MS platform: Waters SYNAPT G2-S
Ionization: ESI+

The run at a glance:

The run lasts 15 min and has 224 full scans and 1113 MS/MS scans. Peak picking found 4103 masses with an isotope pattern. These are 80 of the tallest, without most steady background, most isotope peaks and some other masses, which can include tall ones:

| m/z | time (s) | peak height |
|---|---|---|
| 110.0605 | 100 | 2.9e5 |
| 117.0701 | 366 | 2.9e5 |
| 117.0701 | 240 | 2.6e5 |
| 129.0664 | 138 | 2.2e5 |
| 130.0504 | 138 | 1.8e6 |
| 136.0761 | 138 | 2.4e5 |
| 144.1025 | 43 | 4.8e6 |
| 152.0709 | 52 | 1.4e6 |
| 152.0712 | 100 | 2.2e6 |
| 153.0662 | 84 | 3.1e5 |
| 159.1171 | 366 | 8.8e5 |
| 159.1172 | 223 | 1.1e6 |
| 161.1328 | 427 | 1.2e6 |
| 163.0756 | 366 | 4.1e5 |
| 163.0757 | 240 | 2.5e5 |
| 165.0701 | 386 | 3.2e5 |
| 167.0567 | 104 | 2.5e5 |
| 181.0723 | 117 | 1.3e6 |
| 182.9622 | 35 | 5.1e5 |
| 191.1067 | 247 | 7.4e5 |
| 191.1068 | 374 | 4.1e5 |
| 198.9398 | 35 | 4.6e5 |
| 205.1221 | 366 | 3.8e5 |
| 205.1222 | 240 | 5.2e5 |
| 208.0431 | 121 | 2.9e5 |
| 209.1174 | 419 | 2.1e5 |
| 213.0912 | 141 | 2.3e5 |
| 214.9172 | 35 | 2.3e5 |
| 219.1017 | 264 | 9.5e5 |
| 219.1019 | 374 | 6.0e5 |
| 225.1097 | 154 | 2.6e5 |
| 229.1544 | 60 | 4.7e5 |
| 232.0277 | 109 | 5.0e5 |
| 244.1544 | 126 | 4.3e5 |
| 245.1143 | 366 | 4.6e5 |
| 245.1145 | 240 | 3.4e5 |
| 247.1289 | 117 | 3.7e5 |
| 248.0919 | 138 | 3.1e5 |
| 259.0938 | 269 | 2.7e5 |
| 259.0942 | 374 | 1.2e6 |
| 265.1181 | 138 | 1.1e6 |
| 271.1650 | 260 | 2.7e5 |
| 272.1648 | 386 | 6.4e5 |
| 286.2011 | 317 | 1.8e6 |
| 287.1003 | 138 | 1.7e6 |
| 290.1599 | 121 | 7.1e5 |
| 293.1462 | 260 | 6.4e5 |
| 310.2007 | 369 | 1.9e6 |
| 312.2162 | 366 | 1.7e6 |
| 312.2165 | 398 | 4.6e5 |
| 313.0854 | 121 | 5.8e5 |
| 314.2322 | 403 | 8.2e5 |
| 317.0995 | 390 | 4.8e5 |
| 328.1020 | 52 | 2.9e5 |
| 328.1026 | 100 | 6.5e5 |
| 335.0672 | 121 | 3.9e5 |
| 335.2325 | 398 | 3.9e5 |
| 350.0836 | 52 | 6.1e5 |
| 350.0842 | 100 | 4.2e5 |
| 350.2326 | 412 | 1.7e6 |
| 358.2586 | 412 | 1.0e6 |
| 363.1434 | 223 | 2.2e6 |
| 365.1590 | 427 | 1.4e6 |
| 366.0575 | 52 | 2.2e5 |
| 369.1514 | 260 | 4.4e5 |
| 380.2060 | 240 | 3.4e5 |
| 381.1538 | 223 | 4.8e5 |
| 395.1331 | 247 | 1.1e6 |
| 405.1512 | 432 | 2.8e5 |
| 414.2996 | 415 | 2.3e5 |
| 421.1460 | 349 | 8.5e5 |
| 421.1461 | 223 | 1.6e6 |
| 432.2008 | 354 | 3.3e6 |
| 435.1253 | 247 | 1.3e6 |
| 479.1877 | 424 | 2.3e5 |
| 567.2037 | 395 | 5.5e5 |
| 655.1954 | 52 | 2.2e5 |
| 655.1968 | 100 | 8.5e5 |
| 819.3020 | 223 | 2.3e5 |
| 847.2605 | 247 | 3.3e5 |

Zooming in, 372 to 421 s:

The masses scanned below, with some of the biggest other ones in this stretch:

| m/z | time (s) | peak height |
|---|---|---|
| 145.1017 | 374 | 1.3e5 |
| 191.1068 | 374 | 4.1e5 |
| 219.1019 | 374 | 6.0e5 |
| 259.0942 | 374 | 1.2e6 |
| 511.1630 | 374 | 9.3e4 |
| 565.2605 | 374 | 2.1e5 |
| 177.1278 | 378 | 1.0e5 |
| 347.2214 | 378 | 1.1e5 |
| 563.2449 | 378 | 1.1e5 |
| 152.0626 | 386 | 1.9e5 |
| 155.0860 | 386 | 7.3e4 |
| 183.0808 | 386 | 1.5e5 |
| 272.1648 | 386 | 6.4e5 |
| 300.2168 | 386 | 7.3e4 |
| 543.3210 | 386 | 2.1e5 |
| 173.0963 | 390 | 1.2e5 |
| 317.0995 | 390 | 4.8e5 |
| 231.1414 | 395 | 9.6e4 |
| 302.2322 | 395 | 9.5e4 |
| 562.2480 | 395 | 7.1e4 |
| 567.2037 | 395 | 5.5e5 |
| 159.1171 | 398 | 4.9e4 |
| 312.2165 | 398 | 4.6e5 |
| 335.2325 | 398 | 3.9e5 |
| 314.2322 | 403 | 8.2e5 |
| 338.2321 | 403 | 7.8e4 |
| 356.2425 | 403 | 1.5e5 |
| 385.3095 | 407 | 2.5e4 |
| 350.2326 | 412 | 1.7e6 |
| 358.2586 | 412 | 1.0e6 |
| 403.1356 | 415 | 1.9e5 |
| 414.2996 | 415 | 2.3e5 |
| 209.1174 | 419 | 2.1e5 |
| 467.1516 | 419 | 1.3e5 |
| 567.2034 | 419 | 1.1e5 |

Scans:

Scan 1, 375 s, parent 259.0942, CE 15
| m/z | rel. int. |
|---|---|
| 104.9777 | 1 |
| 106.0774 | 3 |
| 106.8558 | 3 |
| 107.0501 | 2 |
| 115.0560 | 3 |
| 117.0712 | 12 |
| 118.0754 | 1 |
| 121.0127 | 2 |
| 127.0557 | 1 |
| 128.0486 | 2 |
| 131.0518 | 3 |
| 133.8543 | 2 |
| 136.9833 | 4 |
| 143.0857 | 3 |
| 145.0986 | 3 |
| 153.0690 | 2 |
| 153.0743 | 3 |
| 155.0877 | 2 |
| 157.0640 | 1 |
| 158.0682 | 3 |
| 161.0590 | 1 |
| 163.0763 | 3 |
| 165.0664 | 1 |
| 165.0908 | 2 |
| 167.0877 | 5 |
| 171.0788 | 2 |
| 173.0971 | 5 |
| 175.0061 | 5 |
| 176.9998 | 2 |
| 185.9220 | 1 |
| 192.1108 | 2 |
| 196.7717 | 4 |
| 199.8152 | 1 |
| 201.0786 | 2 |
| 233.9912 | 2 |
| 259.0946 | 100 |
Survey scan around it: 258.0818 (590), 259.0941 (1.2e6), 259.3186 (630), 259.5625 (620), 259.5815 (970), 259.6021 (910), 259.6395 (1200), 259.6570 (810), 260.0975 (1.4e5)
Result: Composition C13H16NaO4+; not identified further. This ion alone may not settle the call.

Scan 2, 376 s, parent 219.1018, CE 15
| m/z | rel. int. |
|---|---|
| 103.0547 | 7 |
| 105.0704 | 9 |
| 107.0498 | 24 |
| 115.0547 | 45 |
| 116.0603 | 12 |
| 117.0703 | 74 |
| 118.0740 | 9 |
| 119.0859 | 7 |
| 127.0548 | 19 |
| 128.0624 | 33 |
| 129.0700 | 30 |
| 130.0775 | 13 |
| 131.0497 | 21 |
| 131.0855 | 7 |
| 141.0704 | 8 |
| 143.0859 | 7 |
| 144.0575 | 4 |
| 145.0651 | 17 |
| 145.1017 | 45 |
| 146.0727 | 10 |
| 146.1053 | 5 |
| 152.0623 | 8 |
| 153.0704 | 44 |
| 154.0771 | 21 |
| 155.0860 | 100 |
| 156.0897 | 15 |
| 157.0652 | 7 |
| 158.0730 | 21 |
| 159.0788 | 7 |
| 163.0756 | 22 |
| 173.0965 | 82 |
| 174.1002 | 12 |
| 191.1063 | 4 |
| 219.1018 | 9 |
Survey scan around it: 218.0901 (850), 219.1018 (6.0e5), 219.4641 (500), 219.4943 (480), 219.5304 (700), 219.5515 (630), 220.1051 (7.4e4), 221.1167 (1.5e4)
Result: Composition C13H15O3+; not identified further.
Fragment ions: 219.1018 = C13H15O3+ (precursor); 173.0965 = C12H13O+; 163.0756 = C10H11O2+; 157.0652 = C11H9O+; 155.0860 = C12H11+; 153.0704 = C12H9+; 145.1017 = C11H13+; 145.0651 = C10H9O+; 143.0859 = C11H11+; 141.0704 = C11H9+; 131.0855 = C10H11+; 131.0497 = C9H7O+; 129.0700 = C10H9+; 127.0548 = C10H7+; 119.0859 = C9H11+; 117.0703 = C9H9+; 115.0547 = C9H7+; 107.0498 = C7H7O+; 105.0704 = C8H9+; 103.0547 = C8H7+

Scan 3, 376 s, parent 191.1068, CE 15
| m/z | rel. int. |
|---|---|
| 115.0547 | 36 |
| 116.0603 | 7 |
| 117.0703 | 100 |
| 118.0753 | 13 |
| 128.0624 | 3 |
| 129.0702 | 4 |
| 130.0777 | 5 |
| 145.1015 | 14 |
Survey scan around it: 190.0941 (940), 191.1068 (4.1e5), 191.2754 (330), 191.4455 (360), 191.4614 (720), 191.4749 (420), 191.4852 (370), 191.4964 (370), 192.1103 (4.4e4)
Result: Composition C12H15O2+; not identified further.
Fragment ions: 145.1015 = C11H13+; 117.0703 = C9H9+; 115.0547 = C9H7+

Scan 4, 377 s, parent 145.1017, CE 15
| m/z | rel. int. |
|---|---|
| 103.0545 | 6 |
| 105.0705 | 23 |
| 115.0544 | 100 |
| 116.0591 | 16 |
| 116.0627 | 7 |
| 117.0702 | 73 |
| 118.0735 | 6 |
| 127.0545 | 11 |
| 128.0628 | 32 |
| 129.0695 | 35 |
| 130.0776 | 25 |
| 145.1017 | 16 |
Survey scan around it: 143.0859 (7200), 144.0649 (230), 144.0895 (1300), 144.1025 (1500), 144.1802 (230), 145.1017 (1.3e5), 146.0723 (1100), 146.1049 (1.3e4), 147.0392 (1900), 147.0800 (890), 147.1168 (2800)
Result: Appears at about the same time as scan 2, which has this ion among its fragments, so it may be a piece broken off in the ion source. From this scan alone: Composition C11H13+; not identified further.
Fragment ions: 145.1017 = C11H13+ (precursor); 129.0695 = C10H9+; 117.0702 = C9H9+; 115.0544 = C9H7+; 105.0705 = C8H9+; 103.0545 = C8H7+

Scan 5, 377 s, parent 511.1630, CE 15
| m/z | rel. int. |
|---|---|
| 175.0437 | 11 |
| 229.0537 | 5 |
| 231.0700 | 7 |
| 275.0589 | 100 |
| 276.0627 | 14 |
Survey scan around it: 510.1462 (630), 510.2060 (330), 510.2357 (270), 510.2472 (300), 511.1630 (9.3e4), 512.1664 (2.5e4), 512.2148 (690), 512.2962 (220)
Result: Formula candidates: C24H31O10S+ 0.18.

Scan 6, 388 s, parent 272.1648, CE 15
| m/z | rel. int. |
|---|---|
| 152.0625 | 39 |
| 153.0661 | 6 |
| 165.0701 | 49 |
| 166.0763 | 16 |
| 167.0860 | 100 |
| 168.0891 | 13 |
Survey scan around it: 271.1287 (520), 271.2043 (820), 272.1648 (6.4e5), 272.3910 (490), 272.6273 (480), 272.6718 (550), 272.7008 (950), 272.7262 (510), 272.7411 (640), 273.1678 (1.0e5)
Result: Putatively Diphenhydramine-N-oxide (C17H21NO2, [M+H]+): C[N+](C)([O-])CCOC(c1ccccc1)c1ccccc1.
Fragment ions: 167.0860 = C13H11+

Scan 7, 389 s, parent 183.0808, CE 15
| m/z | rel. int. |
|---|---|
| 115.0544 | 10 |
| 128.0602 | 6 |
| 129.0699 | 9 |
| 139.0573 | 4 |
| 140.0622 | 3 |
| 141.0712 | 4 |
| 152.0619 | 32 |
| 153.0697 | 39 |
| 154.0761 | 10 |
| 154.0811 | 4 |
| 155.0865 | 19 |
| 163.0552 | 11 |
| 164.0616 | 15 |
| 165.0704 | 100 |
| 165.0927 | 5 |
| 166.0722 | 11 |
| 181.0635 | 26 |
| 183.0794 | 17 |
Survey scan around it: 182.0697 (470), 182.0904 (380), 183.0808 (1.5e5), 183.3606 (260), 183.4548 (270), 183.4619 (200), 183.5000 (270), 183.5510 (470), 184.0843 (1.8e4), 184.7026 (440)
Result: C13H11O+; most likely C13H10O as [M+H]+. No structure assigned.
Fragment ions: 183.0794 = C13H11O+ (precursor); 165.0704 = C13H9+; 155.0865 = C12H11+; 153.0697 = C12H9+; 141.0712 = C11H9+; 129.0699 = C10H9+; 115.0544 = C9H7+

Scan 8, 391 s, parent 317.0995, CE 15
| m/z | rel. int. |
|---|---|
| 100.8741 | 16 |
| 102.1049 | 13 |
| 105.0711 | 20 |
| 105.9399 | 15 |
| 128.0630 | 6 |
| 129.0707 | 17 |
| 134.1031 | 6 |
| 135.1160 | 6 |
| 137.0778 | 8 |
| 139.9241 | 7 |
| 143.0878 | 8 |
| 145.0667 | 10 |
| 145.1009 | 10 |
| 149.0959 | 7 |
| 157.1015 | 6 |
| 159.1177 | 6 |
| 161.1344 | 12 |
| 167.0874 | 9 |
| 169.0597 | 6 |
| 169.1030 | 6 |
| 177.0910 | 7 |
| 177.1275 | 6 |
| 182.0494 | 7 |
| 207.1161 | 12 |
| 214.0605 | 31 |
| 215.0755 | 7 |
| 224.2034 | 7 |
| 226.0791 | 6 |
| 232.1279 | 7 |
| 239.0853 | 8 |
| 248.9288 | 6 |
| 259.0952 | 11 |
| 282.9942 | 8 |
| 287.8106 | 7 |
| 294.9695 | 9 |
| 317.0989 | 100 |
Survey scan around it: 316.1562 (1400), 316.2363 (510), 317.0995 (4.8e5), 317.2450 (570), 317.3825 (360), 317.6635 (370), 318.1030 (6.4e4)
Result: Low-mass fragments fit 159.1177 C12H15+, 157.1015 C12H13+, 129.0707 C10H9+, 105.0711 C8H9+. Formula candidates: C18H15F2O3+ 0.13.

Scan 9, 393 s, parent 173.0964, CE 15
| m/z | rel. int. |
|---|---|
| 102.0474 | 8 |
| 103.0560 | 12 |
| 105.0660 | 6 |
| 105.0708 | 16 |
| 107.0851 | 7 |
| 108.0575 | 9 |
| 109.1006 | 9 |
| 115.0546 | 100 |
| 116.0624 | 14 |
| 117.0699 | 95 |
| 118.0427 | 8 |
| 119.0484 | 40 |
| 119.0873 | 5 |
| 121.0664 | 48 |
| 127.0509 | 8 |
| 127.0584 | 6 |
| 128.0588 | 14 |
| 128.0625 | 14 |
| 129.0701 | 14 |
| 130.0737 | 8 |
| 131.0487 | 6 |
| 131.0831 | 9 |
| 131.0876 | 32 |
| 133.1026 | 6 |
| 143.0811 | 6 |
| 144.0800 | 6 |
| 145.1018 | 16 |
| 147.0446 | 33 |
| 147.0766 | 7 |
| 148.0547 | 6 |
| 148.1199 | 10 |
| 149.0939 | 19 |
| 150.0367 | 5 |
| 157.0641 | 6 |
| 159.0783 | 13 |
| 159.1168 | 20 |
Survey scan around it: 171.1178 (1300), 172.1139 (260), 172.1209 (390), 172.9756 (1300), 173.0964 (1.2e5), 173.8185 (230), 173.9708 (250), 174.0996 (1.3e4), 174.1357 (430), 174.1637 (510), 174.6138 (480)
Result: Composition C12H13O+; not identified further.
Fragment ions: 157.0641 = C11H9O+; 145.1018 = C11H13+; 131.0487 = C9H7O+; 129.0701 = C10H9+; 119.0484 = C8H7O+; 117.0699 = C9H9+; 115.0546 = C9H7+; 107.0851 = C8H11+; 105.0708 = C8H9+

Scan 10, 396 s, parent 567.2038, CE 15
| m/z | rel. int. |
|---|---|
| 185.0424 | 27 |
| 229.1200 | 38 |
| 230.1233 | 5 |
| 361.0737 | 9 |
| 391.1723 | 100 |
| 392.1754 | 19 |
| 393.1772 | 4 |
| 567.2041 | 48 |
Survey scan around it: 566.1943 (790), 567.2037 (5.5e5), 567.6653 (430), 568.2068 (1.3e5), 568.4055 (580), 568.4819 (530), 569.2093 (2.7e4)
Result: C25H36NaO13+; most likely C25H36O13 as [M+Na]+. No structure assigned.
Fragment ions: 567.2041 = C25H36NaO13+ (precursor); 391.1723 = C19H28NaO7+; 229.1200 = C13H18NaO2+; 185.0424 = C6H10NaO5+

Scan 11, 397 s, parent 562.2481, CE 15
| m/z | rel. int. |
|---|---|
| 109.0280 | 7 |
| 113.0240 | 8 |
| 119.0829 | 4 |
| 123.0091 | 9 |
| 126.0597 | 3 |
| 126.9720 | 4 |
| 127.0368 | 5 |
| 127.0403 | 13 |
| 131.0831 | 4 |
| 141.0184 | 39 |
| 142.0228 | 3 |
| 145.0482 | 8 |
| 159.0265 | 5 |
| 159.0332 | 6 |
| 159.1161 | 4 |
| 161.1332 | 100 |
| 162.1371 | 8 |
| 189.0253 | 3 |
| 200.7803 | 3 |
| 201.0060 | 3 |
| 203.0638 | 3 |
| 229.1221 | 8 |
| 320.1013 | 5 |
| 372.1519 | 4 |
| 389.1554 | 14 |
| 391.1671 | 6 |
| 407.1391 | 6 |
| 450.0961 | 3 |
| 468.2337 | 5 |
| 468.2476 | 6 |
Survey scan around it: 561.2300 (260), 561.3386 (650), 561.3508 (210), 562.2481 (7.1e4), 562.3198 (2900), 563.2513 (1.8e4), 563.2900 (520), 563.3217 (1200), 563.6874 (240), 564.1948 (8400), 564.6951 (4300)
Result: Comes out with scan 10, and together they fit one molecule, C25H36O13, as [M+Na]+ there and [M+NH4]+ here. The ion is then C25H40NO13+.
Fragment ions: 372.1519 = C13H26NO11+; 229.1221 = C15H17O2+; 161.1332 = C12H17+; 159.1161 = C12H15+; 141.0184 = C6H5O4+; 127.0403 = C6H7O3+; 113.0240 = C5H5O3+; 109.0280 = C6H5O2+

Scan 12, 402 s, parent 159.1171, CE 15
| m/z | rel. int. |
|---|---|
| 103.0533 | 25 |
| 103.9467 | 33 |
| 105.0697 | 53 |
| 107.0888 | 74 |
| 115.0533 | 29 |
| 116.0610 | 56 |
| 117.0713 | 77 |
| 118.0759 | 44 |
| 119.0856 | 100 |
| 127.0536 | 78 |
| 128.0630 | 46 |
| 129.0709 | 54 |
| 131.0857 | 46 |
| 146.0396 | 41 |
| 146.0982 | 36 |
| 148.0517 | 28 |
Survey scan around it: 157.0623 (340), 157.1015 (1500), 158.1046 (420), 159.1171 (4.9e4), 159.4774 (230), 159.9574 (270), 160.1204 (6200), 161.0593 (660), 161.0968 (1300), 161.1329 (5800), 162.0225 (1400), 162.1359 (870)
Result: Composition C12H15+; not identified further.
Fragment ions: 131.0857 = C10H11+; 129.0709 = C10H9+; 119.0856 = C9H11+; 117.0713 = C9H9+; 115.0533 = C9H7+; 105.0697 = C8H9+; 103.0533 = C8H7+

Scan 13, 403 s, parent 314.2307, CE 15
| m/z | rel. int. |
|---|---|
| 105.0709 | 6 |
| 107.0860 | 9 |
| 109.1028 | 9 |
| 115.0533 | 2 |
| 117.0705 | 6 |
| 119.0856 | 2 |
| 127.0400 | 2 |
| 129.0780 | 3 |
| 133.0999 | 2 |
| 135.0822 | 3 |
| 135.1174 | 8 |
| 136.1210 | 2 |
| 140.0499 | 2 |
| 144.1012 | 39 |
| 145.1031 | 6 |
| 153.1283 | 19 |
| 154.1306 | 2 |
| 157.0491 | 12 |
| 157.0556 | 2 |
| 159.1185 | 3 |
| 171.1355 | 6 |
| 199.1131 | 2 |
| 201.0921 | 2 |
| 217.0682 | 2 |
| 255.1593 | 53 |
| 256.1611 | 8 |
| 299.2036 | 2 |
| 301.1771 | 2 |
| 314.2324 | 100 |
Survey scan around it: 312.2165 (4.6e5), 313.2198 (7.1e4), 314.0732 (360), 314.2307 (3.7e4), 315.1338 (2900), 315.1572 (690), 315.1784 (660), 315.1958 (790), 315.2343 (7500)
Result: Composition C17H32NO4+; not identified further. Class: Fatty Acyls.
Fragment ions: 314.2324 = C17H32NO4+ (precursor); 255.1593 = C14H23O4+; 157.0491 = C7H9O4+; 153.1283 = C10H17O+; 144.1012 = C7H14NO2+; 135.1174 = C10H15+; 119.0856 = C9H11+; 117.0705 = C9H9+; 107.0860 = C8H11+; 105.0709 = C8H9+

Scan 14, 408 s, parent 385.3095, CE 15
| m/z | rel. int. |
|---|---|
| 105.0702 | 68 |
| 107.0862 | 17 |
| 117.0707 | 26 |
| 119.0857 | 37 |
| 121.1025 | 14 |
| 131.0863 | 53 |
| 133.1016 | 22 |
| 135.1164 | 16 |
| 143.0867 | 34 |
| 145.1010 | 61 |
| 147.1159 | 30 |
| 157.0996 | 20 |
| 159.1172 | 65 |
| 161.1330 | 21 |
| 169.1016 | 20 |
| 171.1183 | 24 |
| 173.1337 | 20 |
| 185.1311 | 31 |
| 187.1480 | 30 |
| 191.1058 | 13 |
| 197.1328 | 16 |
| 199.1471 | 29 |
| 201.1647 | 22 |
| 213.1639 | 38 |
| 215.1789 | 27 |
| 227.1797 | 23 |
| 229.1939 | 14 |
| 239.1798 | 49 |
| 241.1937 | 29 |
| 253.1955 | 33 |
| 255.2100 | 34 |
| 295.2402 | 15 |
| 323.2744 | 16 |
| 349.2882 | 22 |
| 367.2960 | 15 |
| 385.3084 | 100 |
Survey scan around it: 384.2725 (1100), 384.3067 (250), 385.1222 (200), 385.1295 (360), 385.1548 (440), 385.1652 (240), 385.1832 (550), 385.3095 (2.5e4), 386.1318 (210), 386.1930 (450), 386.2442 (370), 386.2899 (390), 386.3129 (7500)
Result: The ion is best explained as C26H41O2+.
Fragment ions: 385.3084 = C26H41O2+ (precursor); 349.2882 = C26H37+; 323.2744 = C24H35+; 295.2402 = C22H31+; 255.2100 = C19H27+; 253.1955 = C19H25+; 241.1937 = C18H25+; 239.1798 = C18H23+; 229.1939 = C17H25+; 227.1797 = C17H23+; 215.1789 = C16H23+; 213.1639 = C16H21+; 201.1647 = C15H21+; 199.1471 = C15H19+; 197.1328 = C15H17+; 191.1058 = C12H15O2+; 187.1480 = C14H19+; 185.1311 = C14H17+; 173.1337 = C13H17+; 171.1183 = C13H15+; 169.1016 = C13H13+; 161.1330 = C12H17+; 159.1172 = C12H15+; 147.1159 = C11H15+; 145.1010 = C11H13+; 143.0867 = C11H11+; 135.1164 = C10H15+; 133.1016 = C10H13+; 131.0863 = C10H11+; 121.1025 = C9H13+; 119.0857 = C9H11+; 117.0707 = C9H9+; 107.0862 = C8H11+; 105.0702 = C8H9+

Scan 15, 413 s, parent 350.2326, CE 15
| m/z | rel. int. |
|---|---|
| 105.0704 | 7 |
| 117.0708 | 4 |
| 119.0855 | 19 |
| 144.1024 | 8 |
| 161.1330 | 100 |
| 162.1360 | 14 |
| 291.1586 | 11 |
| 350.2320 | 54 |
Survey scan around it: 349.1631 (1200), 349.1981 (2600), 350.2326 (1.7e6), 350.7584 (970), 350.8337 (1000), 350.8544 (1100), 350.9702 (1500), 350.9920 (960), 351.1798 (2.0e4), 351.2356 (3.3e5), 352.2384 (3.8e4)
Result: Composition C20H32NO4+; not identified further.
Fragment ions: 350.2320 = C20H32NO4+ (precursor); 291.1586 = C17H23O4+; 161.1330 = C12H17+; 144.1024 = C7H14NO2+; 119.0855 = C9H11+; 105.0704 = C8H9+

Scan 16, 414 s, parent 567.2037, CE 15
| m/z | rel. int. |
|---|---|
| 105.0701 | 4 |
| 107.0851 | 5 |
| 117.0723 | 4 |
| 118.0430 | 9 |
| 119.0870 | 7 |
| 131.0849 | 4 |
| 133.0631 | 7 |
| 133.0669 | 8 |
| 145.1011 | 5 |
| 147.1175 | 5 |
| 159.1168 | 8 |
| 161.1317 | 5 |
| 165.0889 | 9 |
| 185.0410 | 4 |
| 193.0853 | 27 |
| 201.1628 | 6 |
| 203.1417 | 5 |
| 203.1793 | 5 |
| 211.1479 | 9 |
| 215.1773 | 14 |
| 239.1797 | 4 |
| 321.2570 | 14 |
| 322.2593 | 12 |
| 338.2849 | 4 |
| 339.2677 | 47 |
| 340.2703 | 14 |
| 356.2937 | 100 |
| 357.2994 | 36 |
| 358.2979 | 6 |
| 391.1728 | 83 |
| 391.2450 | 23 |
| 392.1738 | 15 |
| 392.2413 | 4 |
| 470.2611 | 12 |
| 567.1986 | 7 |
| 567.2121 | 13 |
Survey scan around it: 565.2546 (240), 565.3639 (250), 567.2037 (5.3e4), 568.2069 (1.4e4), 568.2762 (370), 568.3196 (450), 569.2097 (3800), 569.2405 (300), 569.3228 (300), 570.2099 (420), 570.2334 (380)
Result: Precursor loses C6H8O6 to 391.1728. Low-mass fragments fit 159.1168 C12H15+, 147.1175 C11H15+.

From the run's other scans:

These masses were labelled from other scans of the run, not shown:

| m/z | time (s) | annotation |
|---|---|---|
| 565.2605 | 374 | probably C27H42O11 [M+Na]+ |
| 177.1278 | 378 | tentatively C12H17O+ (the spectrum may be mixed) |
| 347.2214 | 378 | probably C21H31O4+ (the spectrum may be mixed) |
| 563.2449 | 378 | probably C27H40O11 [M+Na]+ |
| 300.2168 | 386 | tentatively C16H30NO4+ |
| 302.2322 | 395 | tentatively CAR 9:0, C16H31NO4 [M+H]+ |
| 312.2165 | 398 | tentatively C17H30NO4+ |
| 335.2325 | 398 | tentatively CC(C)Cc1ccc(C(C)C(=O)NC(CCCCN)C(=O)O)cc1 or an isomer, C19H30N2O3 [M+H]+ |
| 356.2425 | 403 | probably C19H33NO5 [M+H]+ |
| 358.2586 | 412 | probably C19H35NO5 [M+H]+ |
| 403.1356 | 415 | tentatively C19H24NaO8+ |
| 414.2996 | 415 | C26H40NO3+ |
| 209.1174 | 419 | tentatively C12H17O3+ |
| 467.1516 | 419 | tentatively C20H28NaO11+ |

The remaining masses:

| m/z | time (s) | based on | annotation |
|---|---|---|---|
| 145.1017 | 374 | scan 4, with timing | C11H13+, probably an in-source fragment of the molecule that gives 219.1019 (C13H15O3+) |
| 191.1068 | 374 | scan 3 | C12H15O2+ |
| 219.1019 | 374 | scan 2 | C13H15O3+ |
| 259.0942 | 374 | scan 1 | probably C13H16NaO4+ |
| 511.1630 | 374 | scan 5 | unlabelled |
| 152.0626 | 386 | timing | probably an in-source fragment of the molecule that gives 183.0808 (C13H10O) |
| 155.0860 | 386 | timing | probably an in-source fragment of the molecule that gives 183.0808 (C13H10O) |
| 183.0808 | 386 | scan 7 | probably C13H10O [M+H]+ |
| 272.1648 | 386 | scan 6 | putatively Diphenhydramine-N-oxide, C17H21NO2 [M+H]+ |
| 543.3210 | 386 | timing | probably [2M+H]+ of the molecule that gives 272.1648 (putatively Diphenhydramine-N-oxide) |
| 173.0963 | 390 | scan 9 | C12H13O+ |
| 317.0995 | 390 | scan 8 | unlabelled |
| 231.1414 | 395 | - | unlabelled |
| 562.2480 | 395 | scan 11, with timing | probably [M+NH4]+ of the molecule that gives 567.2037 (C25H36O13) |
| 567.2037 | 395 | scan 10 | probably C25H36O13 [M+Na]+ |
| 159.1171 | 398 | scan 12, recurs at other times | C12H15+ (perhaps background, or a peak's tail) |
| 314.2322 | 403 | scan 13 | C17H32NO4+ |
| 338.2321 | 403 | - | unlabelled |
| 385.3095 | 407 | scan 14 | C26H41O2+ |
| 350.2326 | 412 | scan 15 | C20H32NO4+ |
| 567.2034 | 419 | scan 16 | unlabelled |

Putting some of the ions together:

- At 386 s, 2 masses probably come from one molecule, putatively Diphenhydramine-N-oxide (C17H21NO2): 272.1648 [M+H]+ and 543.3210 [2M+H]+.
- At 386 s, 3 masses probably come from one molecule, C13H10O: 183.0808 [M+H]+, 152.0626 fragment and 155.0860 fragment.
- At 395 s, 2 masses probably come from one molecule, C25H36O13: 567.2037 [M+Na]+ and 562.2480 [M+NH4]+.